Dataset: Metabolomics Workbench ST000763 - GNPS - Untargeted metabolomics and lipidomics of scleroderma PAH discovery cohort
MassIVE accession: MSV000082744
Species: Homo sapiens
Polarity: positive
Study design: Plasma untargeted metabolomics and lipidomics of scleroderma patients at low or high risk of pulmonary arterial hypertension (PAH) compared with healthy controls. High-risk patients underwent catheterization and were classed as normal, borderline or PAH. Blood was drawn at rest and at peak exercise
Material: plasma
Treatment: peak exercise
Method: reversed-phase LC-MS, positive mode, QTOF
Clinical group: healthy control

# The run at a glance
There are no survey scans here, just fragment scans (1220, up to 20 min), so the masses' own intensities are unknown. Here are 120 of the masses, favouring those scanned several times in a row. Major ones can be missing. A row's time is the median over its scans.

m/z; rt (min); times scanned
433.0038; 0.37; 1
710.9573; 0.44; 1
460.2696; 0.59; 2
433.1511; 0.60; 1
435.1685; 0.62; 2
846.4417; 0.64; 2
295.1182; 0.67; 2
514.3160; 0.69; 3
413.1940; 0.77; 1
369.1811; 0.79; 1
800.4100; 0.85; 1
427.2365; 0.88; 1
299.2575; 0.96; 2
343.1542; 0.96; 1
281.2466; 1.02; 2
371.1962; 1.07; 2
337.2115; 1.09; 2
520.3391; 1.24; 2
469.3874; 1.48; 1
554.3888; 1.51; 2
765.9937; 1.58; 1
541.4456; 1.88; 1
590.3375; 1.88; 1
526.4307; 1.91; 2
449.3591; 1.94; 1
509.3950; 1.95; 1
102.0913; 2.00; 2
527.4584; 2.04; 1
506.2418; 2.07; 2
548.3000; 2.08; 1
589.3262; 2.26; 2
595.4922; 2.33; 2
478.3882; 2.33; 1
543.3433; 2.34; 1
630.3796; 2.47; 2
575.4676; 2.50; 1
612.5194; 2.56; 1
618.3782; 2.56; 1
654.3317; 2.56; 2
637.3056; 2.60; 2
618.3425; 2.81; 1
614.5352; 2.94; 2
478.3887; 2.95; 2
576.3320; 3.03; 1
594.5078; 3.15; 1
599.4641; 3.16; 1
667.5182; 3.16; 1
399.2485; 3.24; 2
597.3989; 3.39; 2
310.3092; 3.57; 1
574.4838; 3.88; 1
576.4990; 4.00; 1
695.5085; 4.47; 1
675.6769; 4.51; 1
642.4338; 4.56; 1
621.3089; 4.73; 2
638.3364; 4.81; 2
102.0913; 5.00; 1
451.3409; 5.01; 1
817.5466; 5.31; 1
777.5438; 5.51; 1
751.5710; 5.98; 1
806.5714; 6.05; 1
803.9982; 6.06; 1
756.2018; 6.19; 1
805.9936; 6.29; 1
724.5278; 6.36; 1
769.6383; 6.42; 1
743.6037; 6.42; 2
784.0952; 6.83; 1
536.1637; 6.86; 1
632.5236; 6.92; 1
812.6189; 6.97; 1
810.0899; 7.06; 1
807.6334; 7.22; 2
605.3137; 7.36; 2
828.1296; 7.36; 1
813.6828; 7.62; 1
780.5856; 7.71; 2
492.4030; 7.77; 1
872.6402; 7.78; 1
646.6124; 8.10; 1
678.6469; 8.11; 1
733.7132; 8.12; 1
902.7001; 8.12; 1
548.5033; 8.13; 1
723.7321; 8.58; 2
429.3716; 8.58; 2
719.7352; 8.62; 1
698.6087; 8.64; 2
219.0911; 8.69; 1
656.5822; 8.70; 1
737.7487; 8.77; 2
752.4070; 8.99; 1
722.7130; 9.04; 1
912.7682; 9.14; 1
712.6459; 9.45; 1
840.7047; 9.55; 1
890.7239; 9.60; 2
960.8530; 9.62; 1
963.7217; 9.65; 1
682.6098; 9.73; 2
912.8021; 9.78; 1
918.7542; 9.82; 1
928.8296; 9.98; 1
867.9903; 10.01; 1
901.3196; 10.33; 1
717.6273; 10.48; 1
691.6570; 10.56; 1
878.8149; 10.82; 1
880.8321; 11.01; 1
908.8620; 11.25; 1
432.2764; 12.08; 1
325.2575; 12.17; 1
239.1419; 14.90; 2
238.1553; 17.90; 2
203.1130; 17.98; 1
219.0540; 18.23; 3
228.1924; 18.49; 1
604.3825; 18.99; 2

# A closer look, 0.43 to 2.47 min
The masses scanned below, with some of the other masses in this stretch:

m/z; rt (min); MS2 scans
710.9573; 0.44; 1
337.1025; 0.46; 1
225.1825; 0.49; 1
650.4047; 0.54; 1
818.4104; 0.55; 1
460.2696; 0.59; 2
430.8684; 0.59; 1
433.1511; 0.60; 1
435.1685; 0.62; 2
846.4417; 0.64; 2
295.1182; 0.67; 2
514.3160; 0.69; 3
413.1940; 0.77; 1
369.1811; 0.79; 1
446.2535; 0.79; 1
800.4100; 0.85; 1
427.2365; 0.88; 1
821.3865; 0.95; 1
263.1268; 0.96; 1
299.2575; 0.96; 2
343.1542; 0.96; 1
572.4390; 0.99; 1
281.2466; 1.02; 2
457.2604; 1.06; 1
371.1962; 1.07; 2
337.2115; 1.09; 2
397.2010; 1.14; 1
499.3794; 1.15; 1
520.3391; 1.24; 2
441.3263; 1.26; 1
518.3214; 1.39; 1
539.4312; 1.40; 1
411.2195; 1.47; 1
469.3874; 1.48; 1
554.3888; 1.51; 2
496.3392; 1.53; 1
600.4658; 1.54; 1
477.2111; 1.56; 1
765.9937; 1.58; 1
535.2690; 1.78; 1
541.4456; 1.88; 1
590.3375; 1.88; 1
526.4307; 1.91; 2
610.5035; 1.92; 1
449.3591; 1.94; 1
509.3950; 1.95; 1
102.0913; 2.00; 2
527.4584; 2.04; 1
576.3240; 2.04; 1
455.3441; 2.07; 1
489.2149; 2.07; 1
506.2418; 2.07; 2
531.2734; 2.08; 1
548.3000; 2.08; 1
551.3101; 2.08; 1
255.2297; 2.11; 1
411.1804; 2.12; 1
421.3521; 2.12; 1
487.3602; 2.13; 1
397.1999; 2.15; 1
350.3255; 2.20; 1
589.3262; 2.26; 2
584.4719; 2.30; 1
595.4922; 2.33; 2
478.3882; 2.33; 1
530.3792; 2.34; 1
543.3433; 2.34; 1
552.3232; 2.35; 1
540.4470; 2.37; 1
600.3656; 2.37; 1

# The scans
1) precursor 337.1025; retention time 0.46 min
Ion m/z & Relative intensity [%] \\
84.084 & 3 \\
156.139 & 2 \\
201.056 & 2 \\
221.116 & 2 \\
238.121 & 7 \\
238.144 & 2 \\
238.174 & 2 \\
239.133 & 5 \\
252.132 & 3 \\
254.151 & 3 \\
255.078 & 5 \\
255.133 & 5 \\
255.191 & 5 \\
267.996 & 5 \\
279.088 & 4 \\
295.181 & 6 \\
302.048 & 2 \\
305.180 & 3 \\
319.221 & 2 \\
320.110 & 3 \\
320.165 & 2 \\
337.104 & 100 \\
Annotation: No confident match or formula.

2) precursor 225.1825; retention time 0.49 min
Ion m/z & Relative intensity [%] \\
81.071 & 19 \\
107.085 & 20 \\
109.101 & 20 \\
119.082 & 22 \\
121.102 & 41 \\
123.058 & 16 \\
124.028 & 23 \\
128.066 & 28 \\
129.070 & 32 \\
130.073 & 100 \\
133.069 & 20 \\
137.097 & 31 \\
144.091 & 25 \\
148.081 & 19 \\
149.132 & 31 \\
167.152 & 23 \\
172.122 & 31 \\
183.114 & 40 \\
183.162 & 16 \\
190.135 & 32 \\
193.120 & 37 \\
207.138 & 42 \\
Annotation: Best ion formula, uncertain: C12H26NaO2+.

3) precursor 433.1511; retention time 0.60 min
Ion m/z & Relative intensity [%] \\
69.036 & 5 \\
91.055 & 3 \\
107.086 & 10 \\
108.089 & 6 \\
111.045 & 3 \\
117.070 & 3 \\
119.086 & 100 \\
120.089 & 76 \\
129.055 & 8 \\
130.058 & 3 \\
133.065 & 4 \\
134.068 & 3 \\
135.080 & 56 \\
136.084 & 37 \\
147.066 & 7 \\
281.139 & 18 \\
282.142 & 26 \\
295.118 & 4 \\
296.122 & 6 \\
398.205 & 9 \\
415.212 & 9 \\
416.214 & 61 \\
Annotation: By mass alone: 129.055 C6H9O3+, 119.086 C9H11+, 107.086 C8H11+.

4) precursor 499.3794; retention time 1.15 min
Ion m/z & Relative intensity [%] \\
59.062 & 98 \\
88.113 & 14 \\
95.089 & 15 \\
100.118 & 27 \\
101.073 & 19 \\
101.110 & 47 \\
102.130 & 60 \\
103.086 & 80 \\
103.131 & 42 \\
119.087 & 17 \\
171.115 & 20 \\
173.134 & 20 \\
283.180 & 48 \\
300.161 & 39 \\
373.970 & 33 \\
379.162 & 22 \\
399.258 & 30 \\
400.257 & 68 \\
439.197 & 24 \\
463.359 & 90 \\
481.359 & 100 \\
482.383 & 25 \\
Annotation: Neutral losses: 2 H2O to 463.359. By mass alone: 103.086 C4H11N2O+, 88.113 C5H14N+.

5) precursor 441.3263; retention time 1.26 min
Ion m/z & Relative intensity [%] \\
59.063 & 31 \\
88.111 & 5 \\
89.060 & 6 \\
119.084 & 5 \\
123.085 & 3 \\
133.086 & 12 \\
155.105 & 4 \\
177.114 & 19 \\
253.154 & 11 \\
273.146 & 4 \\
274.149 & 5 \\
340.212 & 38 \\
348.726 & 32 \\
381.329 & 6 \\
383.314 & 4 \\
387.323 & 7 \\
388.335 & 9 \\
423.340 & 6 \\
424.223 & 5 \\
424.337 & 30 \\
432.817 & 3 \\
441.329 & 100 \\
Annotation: By mass alone: 133.086 C6H13O3+, 89.060 C4H9O2+.

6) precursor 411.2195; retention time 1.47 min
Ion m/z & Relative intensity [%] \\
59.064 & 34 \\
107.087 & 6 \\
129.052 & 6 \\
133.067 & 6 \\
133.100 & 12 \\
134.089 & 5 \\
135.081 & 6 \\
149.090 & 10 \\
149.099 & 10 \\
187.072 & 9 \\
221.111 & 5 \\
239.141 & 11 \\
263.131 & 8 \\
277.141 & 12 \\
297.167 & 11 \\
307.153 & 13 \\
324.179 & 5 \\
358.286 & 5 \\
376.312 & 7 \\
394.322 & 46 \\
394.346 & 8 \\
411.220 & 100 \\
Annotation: Unassigned.

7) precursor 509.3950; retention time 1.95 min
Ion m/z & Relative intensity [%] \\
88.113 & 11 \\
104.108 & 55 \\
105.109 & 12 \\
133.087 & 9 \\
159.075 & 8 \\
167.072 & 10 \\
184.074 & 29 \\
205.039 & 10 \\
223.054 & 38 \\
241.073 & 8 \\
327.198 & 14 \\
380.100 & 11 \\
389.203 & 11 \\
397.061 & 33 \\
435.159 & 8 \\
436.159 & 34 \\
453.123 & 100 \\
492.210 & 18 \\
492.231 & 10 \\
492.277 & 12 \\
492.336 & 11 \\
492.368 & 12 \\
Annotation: Neutral losses: NH3 to 492.368. By mass alone: 133.087 C6H13O3+.

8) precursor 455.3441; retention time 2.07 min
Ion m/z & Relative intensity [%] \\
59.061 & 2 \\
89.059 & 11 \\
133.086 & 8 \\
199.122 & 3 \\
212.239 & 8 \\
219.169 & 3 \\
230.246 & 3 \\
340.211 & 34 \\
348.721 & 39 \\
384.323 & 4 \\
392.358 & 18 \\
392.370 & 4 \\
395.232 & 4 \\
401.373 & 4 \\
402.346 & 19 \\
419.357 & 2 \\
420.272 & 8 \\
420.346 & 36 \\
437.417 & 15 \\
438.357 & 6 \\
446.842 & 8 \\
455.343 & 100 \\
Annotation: By mass alone: 133.086 C6H13O3+, 89.059 C4H9O2+.

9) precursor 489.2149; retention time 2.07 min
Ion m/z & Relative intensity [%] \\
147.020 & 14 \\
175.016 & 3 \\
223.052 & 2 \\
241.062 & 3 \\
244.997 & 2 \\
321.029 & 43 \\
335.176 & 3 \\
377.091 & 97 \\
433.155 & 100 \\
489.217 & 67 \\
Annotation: Best ion formula, uncertain: C23H39O7P2+. Another ion of the same compound would help confirm this. Estimated probability 0.62.
Peak formulas, by exact mass:
  489.217: precursor
  433.155: C19H31O7P2+ (C4H8 lost)
  377.091: C15H23O7P2+ (C8H16 lost)
  321.029: C11H15O7P2+ (C12H24 lost)
  147.020: C5H8O3P+

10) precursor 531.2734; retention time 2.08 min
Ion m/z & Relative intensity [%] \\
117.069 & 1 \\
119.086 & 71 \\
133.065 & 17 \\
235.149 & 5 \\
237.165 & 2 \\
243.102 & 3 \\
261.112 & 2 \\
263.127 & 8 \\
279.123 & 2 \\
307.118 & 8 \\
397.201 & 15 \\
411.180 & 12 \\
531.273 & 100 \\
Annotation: Best ion formula, uncertain: C33H39O6+. Another ion of the same compound would help confirm this. Estimated probability 0.88.
Peak formulas, by exact mass:
  531.273: precursor
  411.180: C24H27O6+ (C9H12 lost)
  397.201: C24H29O5+ (C9H10O lost)
  307.118: C16H19O6+
  263.127: C15H19O4+
  243.102: C15H15O3+
  235.149: C18H19+
  133.065: C9H9O+
  119.086: C9H11+

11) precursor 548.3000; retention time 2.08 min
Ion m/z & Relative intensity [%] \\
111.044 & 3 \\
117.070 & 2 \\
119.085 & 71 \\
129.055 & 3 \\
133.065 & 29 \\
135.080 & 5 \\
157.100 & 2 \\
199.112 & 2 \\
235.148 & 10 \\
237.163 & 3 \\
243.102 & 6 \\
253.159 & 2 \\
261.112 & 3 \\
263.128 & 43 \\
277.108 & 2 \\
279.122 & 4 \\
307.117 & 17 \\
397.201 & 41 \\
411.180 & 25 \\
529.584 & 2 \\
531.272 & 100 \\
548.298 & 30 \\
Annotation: Likely formula C33H38O6 ([M+NH4]+, ion C33H42NO6+). Estimated probability 0.89.
Peak formulas, by exact mass:
  548.298: precursor
  531.272: C33H39O6+ (NH3 lost)
  411.180: C24H27O6+ (C9H15N lost)
  397.201: C24H29O5+ (C9H13NO lost)
  307.117: C16H19O6+
  263.128: C15H19O4+
  243.102: C15H15O3+
  235.148: C18H19+
  135.080: C9H11O+
  133.065: C9H9O+
  119.085: C9H11+

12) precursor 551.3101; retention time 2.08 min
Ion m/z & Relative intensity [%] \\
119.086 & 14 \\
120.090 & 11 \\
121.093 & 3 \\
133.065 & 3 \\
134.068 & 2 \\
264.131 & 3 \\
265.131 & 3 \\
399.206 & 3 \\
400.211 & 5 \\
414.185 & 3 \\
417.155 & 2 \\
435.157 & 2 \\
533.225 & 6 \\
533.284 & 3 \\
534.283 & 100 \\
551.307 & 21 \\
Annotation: Neutral losses: NH3 to 534.283. Ranked ion formulas (unconfirmed): C32H43N2O6+ 0.51. The first would be C32H39NO6 as [M+NH4]+. Under C32H43N2O6+: assigned ions: 534.283 C32H40NO6+, 400.211 C23H30NO5+, 119.086 C9H11+.

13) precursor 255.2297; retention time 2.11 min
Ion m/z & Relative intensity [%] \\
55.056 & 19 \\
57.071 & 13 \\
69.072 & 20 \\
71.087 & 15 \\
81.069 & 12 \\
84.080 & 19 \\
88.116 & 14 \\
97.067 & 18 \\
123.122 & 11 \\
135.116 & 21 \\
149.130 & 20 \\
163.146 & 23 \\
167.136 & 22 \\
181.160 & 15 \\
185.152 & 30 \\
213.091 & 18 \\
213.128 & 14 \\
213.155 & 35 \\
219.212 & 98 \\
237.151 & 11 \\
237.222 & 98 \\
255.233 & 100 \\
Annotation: No annotation.

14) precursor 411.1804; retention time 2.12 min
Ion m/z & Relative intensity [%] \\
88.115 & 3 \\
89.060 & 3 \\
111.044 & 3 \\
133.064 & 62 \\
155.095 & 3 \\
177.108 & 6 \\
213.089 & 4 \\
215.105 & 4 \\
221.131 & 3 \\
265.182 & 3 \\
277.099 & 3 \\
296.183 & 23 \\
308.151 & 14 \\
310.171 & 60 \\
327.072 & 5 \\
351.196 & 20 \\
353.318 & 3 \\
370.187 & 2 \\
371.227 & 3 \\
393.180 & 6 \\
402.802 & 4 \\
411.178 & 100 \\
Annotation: Ranked ion formulas (unconfirmed): C20H28KN4O3+ 0.64. The first would be C20H28N4O3 as [M+K]+. Under C20H28KN4O3+: peaks explained: 308.151 C17H23KN3+, 277.099 C17H18KO+, 265.182 C16H25O3+, 221.131 C12H22KO+, 215.105 C9H20KO3+, 213.089 C9H18KO3+, 155.095 C6H16KN2+, 133.064 C9H9O+, 111.044 C6H7O2+.

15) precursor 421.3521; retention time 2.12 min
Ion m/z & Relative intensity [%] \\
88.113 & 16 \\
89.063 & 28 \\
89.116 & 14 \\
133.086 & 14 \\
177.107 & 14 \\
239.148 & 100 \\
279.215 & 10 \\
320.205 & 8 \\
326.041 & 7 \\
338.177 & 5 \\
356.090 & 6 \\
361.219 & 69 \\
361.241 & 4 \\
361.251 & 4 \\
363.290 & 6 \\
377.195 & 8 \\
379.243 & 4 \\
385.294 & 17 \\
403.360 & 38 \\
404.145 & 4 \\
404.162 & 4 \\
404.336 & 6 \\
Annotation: Best ion formula, uncertain: C23H49O6+. A better scan would help confirm this.

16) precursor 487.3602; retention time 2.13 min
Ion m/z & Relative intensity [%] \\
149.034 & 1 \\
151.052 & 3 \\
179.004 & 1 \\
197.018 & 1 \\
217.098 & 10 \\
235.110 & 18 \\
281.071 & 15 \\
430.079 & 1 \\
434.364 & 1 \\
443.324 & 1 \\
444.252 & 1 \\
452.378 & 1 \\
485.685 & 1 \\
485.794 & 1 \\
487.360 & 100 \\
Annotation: Best ion formula, uncertain: C25H52NaO7+. Another ion of the same compound would help confirm this.

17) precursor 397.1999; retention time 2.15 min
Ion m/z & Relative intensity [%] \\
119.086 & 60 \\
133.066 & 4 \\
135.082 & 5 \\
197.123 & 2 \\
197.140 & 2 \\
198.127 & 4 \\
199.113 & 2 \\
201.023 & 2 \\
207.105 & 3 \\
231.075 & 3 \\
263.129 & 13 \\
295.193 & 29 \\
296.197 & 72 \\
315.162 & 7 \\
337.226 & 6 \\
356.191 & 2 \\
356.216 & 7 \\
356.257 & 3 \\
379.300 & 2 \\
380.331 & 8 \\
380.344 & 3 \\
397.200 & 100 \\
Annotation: Best ion formula, uncertain: C24H29O5+. A better scan would help confirm this.

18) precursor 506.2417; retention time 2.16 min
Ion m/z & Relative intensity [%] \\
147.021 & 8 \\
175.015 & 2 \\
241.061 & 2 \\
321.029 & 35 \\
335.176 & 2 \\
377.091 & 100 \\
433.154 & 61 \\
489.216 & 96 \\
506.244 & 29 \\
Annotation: Likely formula C23H38O7P2 ([M+NH4]+, ion C23H42NO7P2+). Estimated probability 0.81.
Peak formulas, by exact mass:
  506.244: precursor
  489.216: C23H39O7P2+ (NH3 lost)
  433.154: C19H31O7P2+ (C4H11N lost)
  377.091: C15H23O7P2+ (C8H19N lost)
  321.029: C11H15O7P2+ (C12H27N lost)
  147.021: C5H8O3P+
Structure candidates for C23H38O7P2 [M+NH4]+, most likely first:
  CC(C)(C)c1cc(C(C)(C)C)c(OP2OCC3(CO2)COP(=O)(O)OC3)c(C(C)(C)C)c1 (in silico), p=0.18
  other, p=0.82

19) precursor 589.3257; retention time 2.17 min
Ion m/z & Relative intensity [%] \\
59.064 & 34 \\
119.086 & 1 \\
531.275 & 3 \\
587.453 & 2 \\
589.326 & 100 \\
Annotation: Best ion formula, uncertain: C35H45N2O6+. Another ion of the same compound would help confirm this.

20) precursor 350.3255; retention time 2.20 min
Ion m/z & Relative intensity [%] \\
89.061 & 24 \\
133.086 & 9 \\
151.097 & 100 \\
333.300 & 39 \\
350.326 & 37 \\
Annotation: [M+NH4]+ of C19H40O4; a weak lead is 2-[2-(2-tridecoxyethoxy)ethoxy]ethanol, CCCCCCCCCCCCCOCCOCCOCCO or something close to it. Estimated probability 0.51. Likely class: Organooxygen compounds.
Peak formulas, by exact mass:
  350.326: precursor
  333.300: C19H41O4+ (NH3 lost)
  151.097: C6H15O4+ (C13H29N lost)

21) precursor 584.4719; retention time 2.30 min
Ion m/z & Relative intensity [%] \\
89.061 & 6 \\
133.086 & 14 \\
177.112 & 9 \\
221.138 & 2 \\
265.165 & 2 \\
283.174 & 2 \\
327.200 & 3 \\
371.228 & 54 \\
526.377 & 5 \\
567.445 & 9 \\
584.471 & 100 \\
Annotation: [M+NH4]+ of C30H62O9; a weak lead is CCCCCCCCCCCCCCOCCOCCOCCOCCOCCOCCOCCOCCO or something close to it. Estimated probability 0.51. Likely class: Organooxygen compounds.
Peak formulas, by exact mass:
  584.471: precursor
  567.445: C30H63O9+ (NH3 lost)
  371.228: C16H35O9+
  327.200: C14H31O8+
  177.112: C8H17O4+
  133.086: C6H13O3+
  89.061: C4H9O2+
Structure candidates for C30H62O9 [M+NH4]+, most likely first:
  CCCCCCCCCCCCCCOCCOCCOCCOCCOCCOCCOCCOCCO, p=0.39
  CCCCCCCCCCCCC(C)OCCOCCOCCOCCOCCOCCOCCOCCO (in silico), p=0.05
  other, p=0.56

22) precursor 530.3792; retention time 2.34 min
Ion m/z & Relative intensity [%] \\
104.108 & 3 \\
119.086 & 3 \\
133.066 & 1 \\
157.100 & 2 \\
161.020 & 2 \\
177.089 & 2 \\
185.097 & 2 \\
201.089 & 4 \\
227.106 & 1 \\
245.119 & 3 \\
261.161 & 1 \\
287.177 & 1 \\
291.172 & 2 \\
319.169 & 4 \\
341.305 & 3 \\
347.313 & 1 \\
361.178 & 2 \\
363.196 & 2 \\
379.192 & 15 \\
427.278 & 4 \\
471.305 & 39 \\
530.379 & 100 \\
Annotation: Neutral losses: C3H9N to 471.305. By mass alone: 119.086 C9H11+.

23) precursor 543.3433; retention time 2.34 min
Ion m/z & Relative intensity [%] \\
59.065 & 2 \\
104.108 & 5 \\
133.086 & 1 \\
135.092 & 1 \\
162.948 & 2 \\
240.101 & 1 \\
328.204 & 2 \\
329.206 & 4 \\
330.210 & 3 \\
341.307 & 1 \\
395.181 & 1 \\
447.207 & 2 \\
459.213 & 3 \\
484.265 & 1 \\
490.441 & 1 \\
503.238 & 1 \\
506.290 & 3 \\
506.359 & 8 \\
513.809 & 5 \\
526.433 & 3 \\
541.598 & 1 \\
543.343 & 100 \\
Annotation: By mass alone: 135.092 C8H11N2+, 104.108 C5H14NO+.

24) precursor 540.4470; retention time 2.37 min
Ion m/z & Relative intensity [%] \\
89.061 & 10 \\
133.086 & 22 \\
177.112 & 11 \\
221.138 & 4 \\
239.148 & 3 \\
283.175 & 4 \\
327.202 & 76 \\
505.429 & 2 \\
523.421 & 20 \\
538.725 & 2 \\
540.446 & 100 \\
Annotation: Likely formula C28H58O8 ([M+NH4]+, ion C28H62NO8+). Estimated probability 0.87.
Peak formulas, by exact mass:
  540.446: precursor
  523.421: C28H59O8+ (NH3 lost)
  327.202: C14H31O8+
  283.175: C12H27O7+
Structure candidates for C28H58O8 [M+NH4]+, most likely first:
  CCCCCCCCCCCCCCOCCOCCOCCOCCOCCOCCOCCO, p=0.26
  CCCCCCCCCCCCC(C)OCCOCCOCCOCCOCCOCCOCCO (in silico), p=0.06
  other, p=0.68

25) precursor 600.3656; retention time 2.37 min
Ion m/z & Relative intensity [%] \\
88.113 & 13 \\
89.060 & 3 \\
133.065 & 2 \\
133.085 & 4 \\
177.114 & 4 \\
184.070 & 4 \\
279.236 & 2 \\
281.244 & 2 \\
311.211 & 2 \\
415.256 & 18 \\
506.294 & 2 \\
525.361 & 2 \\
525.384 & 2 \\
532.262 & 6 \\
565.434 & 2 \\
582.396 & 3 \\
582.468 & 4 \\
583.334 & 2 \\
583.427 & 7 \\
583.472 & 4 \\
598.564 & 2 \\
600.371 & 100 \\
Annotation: By mass alone: 89.060 C4H9O2+, 88.113 C5H14N+.

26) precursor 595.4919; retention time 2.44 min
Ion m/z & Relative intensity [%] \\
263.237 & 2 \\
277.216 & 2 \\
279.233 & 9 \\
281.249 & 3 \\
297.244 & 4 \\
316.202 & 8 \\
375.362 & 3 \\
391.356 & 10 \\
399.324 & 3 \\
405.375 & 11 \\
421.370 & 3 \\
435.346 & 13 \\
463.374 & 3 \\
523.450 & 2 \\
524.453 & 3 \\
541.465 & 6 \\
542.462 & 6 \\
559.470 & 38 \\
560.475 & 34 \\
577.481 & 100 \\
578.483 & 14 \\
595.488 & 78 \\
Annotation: Likely formula C36H66O6 ([M+H]+, ion C36H67O6+). Estimated probability 0.87.
Peak formulas, by exact mass:
  595.488: precursor
  577.481: C36H65O5+ (H2O lost)
  559.470: C36H63O4+ (2 H2O lost)
  541.465: C36H61O3+ (3 H2O lost)
  435.346: C27H47O4+ (C9H20O2 lost)
  405.375: C27H49O2+ (C9H18O4 lost)
  391.356: C26H47O2+
  279.233: C18H31O2+

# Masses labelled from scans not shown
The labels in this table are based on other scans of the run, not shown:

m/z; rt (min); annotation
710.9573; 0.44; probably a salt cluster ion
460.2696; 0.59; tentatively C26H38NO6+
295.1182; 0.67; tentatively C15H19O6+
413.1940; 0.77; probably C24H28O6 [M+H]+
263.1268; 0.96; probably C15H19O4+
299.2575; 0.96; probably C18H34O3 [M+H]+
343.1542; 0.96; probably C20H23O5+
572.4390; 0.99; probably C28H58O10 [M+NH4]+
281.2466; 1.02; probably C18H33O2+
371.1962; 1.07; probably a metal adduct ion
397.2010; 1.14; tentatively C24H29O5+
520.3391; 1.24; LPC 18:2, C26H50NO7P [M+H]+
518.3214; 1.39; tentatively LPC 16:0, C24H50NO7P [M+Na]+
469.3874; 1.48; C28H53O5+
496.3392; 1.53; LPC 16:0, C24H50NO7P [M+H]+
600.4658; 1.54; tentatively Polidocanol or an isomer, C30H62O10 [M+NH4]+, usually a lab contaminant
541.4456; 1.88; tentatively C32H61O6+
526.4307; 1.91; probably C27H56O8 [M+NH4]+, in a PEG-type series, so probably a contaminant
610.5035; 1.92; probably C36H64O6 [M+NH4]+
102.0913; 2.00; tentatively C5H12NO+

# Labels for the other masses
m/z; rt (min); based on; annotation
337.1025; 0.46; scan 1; not assigned
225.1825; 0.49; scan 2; tentatively C12H26NaO2+
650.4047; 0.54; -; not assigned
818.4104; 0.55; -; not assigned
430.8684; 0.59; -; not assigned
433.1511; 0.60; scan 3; not assigned
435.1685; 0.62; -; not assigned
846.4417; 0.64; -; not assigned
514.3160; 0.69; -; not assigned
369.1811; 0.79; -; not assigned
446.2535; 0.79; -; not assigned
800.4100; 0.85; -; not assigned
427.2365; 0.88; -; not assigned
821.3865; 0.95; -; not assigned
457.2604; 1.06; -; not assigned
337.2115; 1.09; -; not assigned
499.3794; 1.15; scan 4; not assigned
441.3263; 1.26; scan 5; not assigned
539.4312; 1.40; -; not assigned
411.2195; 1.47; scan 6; not assigned
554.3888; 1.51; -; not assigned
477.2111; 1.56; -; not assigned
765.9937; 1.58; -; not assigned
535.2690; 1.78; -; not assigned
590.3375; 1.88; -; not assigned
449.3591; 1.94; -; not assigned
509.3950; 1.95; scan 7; not assigned
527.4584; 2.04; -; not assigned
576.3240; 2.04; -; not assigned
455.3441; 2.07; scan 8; not assigned
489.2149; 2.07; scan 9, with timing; probably [M+H]+ of the molecule that gives 506.2418 (C23H38O7P2)
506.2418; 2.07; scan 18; probably C23H38O7P2 [M+NH4]+
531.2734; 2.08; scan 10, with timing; probably [M+H]+ of the molecule that gives 548.3000 (C33H38O6)
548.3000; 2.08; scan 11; probably C33H38O6 [M+NH4]+
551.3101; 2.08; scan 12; not assigned
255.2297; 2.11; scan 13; not assigned
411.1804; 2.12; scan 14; not assigned
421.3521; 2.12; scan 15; tentatively C23H49O6+
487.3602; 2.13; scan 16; tentatively C25H52NaO7+
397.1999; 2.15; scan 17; tentatively C24H29O5+
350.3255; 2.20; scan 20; tentatively 2-[2-(2-tridecoxyethoxy)ethoxy]ethanol or an isomer, C19H40O4 [M+NH4]+, usually a lab contaminant
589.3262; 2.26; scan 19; tentatively C35H45N2O6+
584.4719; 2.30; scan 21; tentatively CCCCCCCCCCCCCCOCCOCCOCCOCCOCCOCCOCCOCCO or an isomer, C30H62O9 [M+NH4]+, usually a lab contaminant
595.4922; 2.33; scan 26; probably C36H66O6 [M+H]+
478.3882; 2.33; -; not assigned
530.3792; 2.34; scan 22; not assigned
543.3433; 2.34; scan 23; not assigned
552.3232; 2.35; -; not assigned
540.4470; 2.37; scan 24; probably C28H58O8 [M+NH4]+, in a PEG-type series, so probably a contaminant
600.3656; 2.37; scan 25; not assigned

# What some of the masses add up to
- At 2.07 min, 2 masses probably come from one molecule, C23H38O7P2: 506.2418 [M+NH4]+ and 489.2149 [M+H]+.
- At 2.08 min, 2 masses probably come from one molecule, C33H38O6: 548.3000 [M+NH4]+ and 531.2734 [M+H]+.